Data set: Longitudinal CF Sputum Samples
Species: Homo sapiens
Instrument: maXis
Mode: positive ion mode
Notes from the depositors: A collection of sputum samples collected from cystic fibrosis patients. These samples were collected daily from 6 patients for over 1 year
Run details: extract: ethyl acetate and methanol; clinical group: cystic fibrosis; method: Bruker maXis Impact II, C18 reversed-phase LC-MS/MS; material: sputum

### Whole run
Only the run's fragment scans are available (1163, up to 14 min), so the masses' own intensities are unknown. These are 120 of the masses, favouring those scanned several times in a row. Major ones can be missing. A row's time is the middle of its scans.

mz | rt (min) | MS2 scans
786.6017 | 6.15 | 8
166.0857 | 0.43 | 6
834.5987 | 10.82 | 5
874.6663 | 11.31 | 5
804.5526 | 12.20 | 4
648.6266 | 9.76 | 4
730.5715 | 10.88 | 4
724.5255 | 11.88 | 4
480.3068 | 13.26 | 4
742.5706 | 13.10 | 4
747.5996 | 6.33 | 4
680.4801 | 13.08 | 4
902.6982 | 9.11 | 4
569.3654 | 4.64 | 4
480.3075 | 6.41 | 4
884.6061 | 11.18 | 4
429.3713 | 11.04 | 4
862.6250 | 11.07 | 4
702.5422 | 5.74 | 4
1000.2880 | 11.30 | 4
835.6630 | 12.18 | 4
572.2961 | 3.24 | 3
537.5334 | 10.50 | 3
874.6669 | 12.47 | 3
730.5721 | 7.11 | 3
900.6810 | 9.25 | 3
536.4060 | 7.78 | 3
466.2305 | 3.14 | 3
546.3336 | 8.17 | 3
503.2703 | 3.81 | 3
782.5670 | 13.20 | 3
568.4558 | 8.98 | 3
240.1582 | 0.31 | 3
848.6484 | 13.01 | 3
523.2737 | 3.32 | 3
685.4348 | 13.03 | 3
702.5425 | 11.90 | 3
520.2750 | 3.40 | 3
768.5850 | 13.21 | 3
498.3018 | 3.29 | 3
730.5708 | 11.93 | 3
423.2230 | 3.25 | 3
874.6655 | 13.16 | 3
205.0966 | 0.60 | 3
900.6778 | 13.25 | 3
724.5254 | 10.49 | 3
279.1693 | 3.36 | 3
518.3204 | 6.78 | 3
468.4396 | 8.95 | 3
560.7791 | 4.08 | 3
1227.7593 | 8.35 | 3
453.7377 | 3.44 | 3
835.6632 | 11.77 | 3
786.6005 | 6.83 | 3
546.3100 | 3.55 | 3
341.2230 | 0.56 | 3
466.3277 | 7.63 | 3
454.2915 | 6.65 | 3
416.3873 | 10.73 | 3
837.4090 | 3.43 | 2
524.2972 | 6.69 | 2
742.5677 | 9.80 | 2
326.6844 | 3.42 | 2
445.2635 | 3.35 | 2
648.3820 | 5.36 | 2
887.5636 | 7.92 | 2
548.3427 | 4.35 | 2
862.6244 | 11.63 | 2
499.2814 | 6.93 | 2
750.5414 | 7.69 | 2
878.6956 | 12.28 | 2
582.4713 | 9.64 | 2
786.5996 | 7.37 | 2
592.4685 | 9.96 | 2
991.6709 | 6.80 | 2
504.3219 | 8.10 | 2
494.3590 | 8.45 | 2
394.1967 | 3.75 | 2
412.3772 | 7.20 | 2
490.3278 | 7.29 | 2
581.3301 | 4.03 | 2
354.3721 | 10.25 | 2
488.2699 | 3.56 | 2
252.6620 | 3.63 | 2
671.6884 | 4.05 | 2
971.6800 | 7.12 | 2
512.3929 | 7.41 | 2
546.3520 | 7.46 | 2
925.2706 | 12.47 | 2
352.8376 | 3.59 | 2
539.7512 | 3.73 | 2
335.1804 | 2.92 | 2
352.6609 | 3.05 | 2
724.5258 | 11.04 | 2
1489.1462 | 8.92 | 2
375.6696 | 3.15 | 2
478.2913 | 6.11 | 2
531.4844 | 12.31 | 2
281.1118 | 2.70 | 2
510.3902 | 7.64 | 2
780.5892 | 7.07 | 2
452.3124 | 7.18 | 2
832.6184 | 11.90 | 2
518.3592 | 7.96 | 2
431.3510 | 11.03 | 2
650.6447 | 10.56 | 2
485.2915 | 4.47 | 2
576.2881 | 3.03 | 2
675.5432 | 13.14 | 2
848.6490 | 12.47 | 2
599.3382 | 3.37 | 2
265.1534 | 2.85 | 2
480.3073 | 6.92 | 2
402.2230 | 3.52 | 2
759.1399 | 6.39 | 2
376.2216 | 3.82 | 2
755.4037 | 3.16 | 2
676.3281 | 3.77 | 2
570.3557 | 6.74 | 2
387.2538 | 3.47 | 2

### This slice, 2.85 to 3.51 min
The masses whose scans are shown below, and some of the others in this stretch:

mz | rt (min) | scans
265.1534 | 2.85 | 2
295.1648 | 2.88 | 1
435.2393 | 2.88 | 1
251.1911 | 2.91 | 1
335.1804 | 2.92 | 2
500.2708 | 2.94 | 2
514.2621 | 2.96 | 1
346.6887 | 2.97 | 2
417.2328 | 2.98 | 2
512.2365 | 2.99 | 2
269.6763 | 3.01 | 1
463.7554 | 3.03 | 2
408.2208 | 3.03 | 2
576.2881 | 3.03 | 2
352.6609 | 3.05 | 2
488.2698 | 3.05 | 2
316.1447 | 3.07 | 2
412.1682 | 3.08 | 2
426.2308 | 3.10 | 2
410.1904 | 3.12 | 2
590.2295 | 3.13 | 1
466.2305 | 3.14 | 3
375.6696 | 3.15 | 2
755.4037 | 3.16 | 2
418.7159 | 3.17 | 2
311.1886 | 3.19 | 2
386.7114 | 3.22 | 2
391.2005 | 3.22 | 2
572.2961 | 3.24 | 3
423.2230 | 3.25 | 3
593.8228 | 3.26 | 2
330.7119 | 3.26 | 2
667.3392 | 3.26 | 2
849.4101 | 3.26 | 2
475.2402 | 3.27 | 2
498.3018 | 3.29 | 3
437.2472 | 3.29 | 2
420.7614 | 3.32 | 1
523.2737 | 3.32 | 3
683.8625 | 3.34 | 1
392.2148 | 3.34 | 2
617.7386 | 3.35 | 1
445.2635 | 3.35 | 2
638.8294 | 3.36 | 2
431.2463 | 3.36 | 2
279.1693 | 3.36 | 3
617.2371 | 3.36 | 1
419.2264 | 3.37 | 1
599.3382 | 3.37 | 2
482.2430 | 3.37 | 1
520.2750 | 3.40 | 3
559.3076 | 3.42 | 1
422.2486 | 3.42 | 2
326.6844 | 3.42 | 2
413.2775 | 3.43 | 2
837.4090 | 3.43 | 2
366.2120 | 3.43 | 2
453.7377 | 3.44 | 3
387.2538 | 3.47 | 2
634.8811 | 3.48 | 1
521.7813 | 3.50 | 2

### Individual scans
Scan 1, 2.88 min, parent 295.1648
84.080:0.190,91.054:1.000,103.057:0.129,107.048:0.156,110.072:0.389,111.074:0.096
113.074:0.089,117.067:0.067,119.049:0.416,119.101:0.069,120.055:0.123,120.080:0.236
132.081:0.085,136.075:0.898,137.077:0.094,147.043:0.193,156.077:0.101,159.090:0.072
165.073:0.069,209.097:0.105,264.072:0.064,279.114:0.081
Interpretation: Likely formula C15H22N2O4 ([M+H]+, ion C15H23N2O4+). Estimated probability 0.94. Class: Carboxylic acids and derivatives.
Fragment ions:
- 147.043 C9H7O2+
- 136.075 C8H10NO+
- 132.081 C9H10N+
- 120.080 C8H10N+
- 119.049 C8H7O+
- 107.048 C7H7O+
- 91.054 C7H7+
- 84.080 C5H10N+

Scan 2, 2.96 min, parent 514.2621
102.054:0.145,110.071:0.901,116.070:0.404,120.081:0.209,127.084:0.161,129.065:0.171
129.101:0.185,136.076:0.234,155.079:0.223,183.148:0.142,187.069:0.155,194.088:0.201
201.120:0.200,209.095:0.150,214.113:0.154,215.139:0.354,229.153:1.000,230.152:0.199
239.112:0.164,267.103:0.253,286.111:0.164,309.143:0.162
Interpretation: Fragments with one fitting formula: 129.065 C5H9N2O2+, 116.070 C5H10NO2+, 110.071 C5H8N3+, 102.054 C4H8NO2+.

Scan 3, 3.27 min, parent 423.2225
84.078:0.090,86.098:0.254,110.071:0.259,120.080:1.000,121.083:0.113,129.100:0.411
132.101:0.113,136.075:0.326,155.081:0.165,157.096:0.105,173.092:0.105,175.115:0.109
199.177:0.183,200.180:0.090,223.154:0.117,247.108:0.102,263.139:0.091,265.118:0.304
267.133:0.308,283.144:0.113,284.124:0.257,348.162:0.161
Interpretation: Ion formula probably C20H31N4O6+. Estimated probability 0.85.
Fragment ions:
- 284.124 C12H18N3O5+
- 267.133 C13H19N2O4+
- 263.139 C14H19N2O3+
- 223.154 C11H19N4O+
- 155.081 C7H11N2O2+
- 136.075 C8H10NO+
- 132.101 C6H14NO2+
- 120.080 C8H10N+
- 110.071 C5H8N3+

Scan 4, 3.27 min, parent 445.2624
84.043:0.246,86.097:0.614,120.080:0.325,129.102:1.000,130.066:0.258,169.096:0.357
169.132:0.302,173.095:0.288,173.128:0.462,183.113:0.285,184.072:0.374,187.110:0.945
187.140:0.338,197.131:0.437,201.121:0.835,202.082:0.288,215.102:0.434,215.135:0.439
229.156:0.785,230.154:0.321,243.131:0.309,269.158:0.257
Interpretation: Fragments with one fitting formula: 173.128 C8H17N2O2+, 169.096 C8H13N2O2+, 129.102 C6H13N2O+, 120.080 C8H10N+.

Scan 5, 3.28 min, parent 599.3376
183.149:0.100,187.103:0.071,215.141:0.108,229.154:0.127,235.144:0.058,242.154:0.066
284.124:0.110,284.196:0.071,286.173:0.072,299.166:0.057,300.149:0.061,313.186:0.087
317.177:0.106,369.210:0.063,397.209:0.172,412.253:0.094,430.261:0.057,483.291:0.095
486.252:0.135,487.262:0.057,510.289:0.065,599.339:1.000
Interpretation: Likely formula C27H46N6O9 ([M+H]+, ion C27H47N6O9+). A better scan would help confirm this. Estimated probability 0.75.
Fragment ions:
- 599.339 C27H47N6O9+ precursor
- 510.289 C24H40N5O7+
- 486.252 C21H36N5O8+
- 483.291 C22H39N6O6+
- 397.209 C20H31NO7+•
- 369.210 C16H33O9+
- 317.177 C8H25N6O7+
- 313.186 C14H25N4O4+
- 299.166 C8H23N6O6+
- 286.173 C11H22N6O3+•
- 284.196 C14H26N3O3+
- 284.124 C14H20O6+•
- 242.154 C16H20NO+
- 235.144 C13H19N2O2+
- 229.154 C11H21N2O3+
- 215.141 C13H17N3+•
- 183.149 C10H19N2O+

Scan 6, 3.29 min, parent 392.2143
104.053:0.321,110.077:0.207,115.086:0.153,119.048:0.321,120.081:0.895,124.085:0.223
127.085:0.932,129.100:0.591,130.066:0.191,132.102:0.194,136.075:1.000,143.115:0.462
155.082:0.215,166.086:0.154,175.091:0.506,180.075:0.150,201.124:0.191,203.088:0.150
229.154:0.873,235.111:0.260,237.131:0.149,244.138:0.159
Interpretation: Fragments with one fitting formula: 166.086 C9H12NO2+, 136.075 C8H10NO+, 132.102 C6H14NO2+, 120.081 C8H10N+, 115.086 C5H11N2O+.

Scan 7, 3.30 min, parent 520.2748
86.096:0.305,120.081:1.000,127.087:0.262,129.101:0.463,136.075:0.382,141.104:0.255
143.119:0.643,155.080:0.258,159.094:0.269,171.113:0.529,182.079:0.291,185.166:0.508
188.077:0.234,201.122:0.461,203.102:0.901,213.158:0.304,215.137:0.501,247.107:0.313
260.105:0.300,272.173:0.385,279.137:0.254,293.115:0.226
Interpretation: Ion formula probably C25H38N5O7+. A better scan would help confirm this. Estimated probability 0.75.
Fragment ions:
- 279.137 C19H19O2+
- 260.105 C16H12N4+•
- 247.107 C13H15N2O3+
- 215.137 C10H19N2O3+
- 213.158 C11H21N2O2+
- 203.102 C8H15N2O4+
- 201.122 C9H17N2O3+
- 188.077 C5H10N5O3+
- 182.079 C7H10N4O2+•
- 171.113 C8H15N2O2+
- 155.080 C7H11N2O2+
- 136.075 C8H10NO+
- 129.101 C6H13N2O+
- 127.087 C6H11N2O+
- 120.081 C8H10N+
- 86.096 C5H12N+

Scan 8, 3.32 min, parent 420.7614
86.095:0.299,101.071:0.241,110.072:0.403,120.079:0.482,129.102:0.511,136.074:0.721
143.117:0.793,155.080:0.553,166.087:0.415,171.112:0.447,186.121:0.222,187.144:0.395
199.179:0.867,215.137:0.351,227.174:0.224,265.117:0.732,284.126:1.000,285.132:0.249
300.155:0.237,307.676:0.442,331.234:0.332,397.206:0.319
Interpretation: Fragments with one fitting formula: 171.112 C8H15N2O2+, 143.117 C7H15N2O+, 129.102 C6H13N2O+, 101.071 C4H9N2O+.

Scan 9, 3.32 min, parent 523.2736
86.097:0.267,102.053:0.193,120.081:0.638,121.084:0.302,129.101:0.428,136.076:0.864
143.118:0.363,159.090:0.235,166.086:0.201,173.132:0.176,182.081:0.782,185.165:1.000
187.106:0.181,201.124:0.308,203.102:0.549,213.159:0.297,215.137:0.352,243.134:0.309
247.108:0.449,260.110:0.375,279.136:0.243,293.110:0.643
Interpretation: Likely formula C25H38N4O8 ([M+H]+, ion C25H39N4O8+). Estimated probability 0.92. Class: Polypeptides.
Fragment ions:
- 279.136 C17H17N3O+•
- 260.110 C9H16N4O5+•
- 247.108 C13H15N2O3+
- 213.159 C11H21N2O2+
- 203.102 C8H15N2O4+
- 187.106 C8H15N2O3+
- 182.081 C9H12NO3+
- 173.132 C13H17+
- 166.086 C9H12NO2+
- 159.090 C10H11N2+
- 143.118 C7H15N2O+
- 136.076 C8H10NO+
- 120.081 C8H10N+

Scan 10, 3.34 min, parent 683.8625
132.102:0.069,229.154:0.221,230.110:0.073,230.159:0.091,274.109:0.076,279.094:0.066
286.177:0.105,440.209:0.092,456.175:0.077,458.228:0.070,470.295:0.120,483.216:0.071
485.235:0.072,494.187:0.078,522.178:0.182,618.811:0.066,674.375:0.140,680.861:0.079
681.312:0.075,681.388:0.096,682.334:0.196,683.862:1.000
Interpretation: Fragments with one fitting formula: 132.102 C6H14NO2+.

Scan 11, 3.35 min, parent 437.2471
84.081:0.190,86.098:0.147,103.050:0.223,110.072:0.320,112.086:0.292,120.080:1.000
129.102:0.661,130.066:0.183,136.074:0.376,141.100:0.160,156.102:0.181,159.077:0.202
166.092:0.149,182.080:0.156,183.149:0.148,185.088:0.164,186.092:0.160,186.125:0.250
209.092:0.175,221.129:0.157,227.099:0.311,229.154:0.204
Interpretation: Fragments with one fitting formula: 129.102 C6H13N2O+, 120.080 C8H10N+, 103.050 C3H7N2O2+.

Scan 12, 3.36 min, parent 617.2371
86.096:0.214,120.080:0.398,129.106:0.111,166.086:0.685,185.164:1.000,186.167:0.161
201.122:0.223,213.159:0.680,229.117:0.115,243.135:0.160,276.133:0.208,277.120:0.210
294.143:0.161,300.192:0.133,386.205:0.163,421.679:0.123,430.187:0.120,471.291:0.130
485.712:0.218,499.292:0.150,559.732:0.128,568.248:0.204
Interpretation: Fragments with one fitting formula: 120.080 C8H10N+, 86.096 C5H12N+.

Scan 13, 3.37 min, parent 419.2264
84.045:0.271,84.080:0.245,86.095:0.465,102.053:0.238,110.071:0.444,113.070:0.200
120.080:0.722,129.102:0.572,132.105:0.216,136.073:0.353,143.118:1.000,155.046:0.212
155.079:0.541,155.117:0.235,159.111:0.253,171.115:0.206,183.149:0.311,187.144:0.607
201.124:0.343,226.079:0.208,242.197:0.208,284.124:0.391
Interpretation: Fragments with one fitting formula: 155.117 C8H15N2O+, 120.080 C8H10N+, 113.070 C5H9N2O+, 110.071 C5H8N3+, 84.080 C5H10N+.

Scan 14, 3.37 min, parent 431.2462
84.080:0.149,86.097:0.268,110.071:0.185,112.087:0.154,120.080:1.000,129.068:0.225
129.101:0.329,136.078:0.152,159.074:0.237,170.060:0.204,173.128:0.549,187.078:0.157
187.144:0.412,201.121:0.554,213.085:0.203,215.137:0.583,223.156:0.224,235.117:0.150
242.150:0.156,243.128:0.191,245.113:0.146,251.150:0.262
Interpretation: Fragments with one fitting formula: 173.128 C8H17N2O2+, 129.101 C6H13N2O+, 120.080 C8H10N+, 110.071 C5H8N3+, 84.080 C5H10N+.

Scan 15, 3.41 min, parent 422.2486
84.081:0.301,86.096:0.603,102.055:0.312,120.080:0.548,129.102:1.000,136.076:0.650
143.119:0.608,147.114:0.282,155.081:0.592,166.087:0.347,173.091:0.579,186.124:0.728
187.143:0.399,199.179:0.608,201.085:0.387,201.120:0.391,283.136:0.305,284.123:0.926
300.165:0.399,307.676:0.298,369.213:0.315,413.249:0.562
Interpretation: Tentative formulas, best first: C18H36N3O8+, score 0.11. Fragments with one fitting formula: 173.091 C7H13N2O3+, 155.081 C7H11N2O2+, 129.102 C6H13N2O+, 120.080 C8H10N+, 102.055 C4H8NO2+, 86.096 C5H12N+, 84.081 C5H10N+.

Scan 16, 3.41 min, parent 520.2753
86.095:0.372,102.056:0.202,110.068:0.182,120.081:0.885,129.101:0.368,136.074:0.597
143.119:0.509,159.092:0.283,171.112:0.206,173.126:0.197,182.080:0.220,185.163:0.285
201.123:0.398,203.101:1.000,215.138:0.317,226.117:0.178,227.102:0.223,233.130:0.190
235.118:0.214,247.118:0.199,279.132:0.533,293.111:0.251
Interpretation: Ion formula probably C25H38N5O7+. A better scan would help confirm this. Estimated probability 0.69.
Fragment ions:
- 293.111 C12H15N5O4+•
- 279.132 C12H17N5O3+•
- 247.118 C12H15N4O2+
- 235.118 C11H15N4O2+
- 227.102 C10H15N2O4+
- 226.117 C10H16N3O3+
- 215.138 C10H19N2O3+
- 201.123 C9H17N2O3+
- 182.080 C9H12NO3+
- 171.112 C8H15N2O2+
- 159.092 C10H11N2+
- 136.074 C6H8N4+•
- 120.081 C8H10N+

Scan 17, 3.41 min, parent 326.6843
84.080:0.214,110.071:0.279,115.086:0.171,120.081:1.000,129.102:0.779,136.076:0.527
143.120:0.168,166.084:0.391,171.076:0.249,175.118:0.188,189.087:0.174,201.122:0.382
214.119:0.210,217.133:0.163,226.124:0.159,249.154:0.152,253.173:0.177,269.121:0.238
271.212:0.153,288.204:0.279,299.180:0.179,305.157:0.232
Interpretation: Fragments with one fitting formula: 115.086 C5H11N2O+.

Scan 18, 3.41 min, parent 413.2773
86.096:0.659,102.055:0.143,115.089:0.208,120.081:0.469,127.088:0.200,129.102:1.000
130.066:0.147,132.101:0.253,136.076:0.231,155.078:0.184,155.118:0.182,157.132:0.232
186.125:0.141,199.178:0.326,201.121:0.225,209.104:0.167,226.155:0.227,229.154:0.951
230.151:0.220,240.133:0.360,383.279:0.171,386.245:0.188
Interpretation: Fragments with one fitting formula: 155.118 C8H15N2O+, 132.101 C6H14NO2+, 129.102 C6H13N2O+, 86.096 C5H12N+.

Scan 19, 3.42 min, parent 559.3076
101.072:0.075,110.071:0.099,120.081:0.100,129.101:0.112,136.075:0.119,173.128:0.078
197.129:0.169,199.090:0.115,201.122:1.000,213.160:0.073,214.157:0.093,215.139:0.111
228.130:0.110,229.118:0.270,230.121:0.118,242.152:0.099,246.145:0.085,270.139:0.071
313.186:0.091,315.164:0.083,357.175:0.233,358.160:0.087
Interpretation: Ion formula probably C24H43N6O9+. A better scan would help confirm this. Estimated probability 0.73.
Fragment ions:
- 358.160 C15H24N3O7+
- 357.175 C15H25N4O6+
- 313.186 C14H25N4O4+
- 228.130 C5H18N5O5+
- 214.157 C15H20N+
- 201.122 C9H17N2O3+
- 173.128 C8H17N2O2+
- 136.075 C8H10NO+
- 129.101 C6H13N2O+
- 110.071 C5H8N3+
- 101.072 C4H9N2O+

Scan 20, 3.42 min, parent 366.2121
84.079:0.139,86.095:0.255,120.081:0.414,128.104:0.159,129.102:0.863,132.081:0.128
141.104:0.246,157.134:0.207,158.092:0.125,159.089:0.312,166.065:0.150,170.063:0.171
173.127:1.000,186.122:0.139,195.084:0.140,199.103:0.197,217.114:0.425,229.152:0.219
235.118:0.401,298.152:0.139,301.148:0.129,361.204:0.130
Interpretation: Fragments with one fitting formula: 173.127 C8H17N2O2+, 166.065 C12H8N+, 158.092 C6H12N3O2+, 129.102 C6H13N2O+, 120.081 C8H10N+.

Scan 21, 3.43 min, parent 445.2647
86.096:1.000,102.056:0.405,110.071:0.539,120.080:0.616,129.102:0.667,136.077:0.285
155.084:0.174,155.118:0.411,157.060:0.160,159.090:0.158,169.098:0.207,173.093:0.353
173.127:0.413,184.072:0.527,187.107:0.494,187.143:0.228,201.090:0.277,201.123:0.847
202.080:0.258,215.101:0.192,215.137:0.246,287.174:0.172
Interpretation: Fragments with one fitting formula: 173.127 C8H17N2O2+, 157.060 C6H9N2O3+, 155.118 C8H15N2O+, 129.102 C6H13N2O+, 110.071 C5H8N3+, 86.096 C5H12N+.

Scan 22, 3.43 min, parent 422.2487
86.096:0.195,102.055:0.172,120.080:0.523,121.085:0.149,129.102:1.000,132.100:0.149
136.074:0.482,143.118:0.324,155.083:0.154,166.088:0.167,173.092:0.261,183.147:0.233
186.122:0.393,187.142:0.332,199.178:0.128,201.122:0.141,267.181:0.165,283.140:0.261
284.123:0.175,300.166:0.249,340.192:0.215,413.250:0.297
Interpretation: Fragments with one fitting formula: 143.118 C7H15N2O+, 129.102 C6H13N2O+, 102.055 C4H8NO2+, 86.096 C5H12N+.

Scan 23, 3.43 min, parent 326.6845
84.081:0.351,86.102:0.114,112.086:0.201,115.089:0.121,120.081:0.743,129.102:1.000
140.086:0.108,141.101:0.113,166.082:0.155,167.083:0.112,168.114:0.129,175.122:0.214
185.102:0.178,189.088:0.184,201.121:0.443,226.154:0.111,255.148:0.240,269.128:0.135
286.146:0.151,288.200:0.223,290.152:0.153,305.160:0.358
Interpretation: Fragments with one fitting formula: 84.081 C5H10N+.

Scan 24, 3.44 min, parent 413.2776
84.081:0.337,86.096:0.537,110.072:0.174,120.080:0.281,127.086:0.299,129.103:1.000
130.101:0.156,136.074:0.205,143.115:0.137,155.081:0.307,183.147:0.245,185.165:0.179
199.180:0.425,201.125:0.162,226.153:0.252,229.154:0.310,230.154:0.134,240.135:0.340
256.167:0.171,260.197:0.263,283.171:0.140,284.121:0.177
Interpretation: Fragments with one fitting formula: 155.081 C7H11N2O2+, 127.086 C6H11N2O+, 86.096 C5H12N+.

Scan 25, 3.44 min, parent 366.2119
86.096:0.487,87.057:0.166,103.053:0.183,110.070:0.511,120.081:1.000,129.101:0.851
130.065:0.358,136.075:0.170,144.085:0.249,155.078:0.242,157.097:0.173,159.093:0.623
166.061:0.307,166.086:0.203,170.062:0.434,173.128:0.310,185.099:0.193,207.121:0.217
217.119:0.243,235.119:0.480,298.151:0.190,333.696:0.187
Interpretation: Fragments with one fitting formula: 173.128 C8H17N2O2+, 166.086 C9H12NO2+, 157.097 C7H13N2O2+, 136.075 C8H10NO+, 130.065 C9H8N+, 86.096 C5H12N+.

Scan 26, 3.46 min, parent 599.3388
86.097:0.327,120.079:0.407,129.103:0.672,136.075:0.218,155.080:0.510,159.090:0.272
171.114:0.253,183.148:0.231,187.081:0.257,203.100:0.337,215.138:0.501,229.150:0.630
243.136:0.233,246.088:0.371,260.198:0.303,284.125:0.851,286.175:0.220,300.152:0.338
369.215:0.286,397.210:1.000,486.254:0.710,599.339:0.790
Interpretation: Ion formula probably C27H47N6O9+. A better scan would help confirm this. Estimated probability 0.74.
Fragment ions:
- 599.339 C27H47N6O9+ precursor
- 486.254 C21H36N5O8+
- 286.175 C13H24N3O4+
- 243.136 C14H17N3O+•
- 215.138 C10H19N2O3+
- 183.148 C10H19N2O+
- 159.090 C10H11N2+
- 155.080 C7H11N2O2+
- 136.075 C8H10NO+
- 129.103 C6H13N2O+
- 86.097 C5H12N+

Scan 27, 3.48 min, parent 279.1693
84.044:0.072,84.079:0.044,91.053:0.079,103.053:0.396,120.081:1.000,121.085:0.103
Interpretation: Tentatively 2-[[(2S)-2-amino-3-phenylpropanoyl]amino]hexanoic acid, CCCCC(NC(=O)C(N)Cc1ccccc1)C(=O)O or a related isomer (C15H22N2O3, [M+H]+). Estimated probability 0.52. Class: Carboxylic acids and derivatives.
Fragment ions:
- 120.081 C8H10N+
- 103.053 C8H7+
- 91.053 C7H7+
- 84.044 C4H6NO+

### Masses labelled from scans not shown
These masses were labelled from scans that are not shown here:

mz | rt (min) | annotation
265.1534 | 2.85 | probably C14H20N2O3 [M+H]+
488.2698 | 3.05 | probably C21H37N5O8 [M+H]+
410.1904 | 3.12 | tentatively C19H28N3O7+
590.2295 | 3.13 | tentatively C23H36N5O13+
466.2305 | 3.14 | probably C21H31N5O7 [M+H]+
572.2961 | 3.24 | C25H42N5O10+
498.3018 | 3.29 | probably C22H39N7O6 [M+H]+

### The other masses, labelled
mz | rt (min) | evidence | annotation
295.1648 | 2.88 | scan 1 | probably C15H22N2O4 [M+H]+
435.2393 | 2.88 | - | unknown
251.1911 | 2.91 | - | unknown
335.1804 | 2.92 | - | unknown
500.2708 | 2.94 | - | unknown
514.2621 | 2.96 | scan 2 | unknown
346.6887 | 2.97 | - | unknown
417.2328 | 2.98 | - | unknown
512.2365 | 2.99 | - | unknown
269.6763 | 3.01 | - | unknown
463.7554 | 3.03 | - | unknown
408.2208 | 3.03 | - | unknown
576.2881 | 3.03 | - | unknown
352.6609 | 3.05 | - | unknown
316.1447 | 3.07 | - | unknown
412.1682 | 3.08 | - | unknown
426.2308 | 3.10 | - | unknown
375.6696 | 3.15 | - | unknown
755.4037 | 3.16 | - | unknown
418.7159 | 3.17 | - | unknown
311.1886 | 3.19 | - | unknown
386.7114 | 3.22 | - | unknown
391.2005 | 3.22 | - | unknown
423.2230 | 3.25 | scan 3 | tentatively C20H31N4O6+
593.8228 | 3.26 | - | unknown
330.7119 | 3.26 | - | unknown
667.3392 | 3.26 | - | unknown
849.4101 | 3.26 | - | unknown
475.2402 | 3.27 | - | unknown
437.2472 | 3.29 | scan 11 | unknown
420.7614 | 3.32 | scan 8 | unknown
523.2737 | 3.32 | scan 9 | probably C25H38N4O8 [M+H]+
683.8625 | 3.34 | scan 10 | unknown
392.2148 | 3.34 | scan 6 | unknown
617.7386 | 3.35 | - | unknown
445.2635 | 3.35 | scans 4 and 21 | unknown
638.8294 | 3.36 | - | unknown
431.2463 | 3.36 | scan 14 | unknown
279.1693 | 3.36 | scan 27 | tentatively 2-[[(2S)-2-amino-3-phenylpropanoyl]amino]hexanoic acid or an isomer, C15H22N2O3 [M+H]+
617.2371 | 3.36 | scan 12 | unknown
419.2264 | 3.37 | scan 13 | unknown
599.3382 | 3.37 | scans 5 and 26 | probably C27H46N6O9 [M+H]+
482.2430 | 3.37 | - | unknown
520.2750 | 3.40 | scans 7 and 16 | tentatively C25H38N5O7+
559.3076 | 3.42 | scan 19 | tentatively C24H43N6O9+
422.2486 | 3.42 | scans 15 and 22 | unknown
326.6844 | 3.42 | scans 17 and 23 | unknown
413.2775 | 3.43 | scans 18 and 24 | unknown
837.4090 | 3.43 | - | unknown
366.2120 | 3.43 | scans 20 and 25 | unknown
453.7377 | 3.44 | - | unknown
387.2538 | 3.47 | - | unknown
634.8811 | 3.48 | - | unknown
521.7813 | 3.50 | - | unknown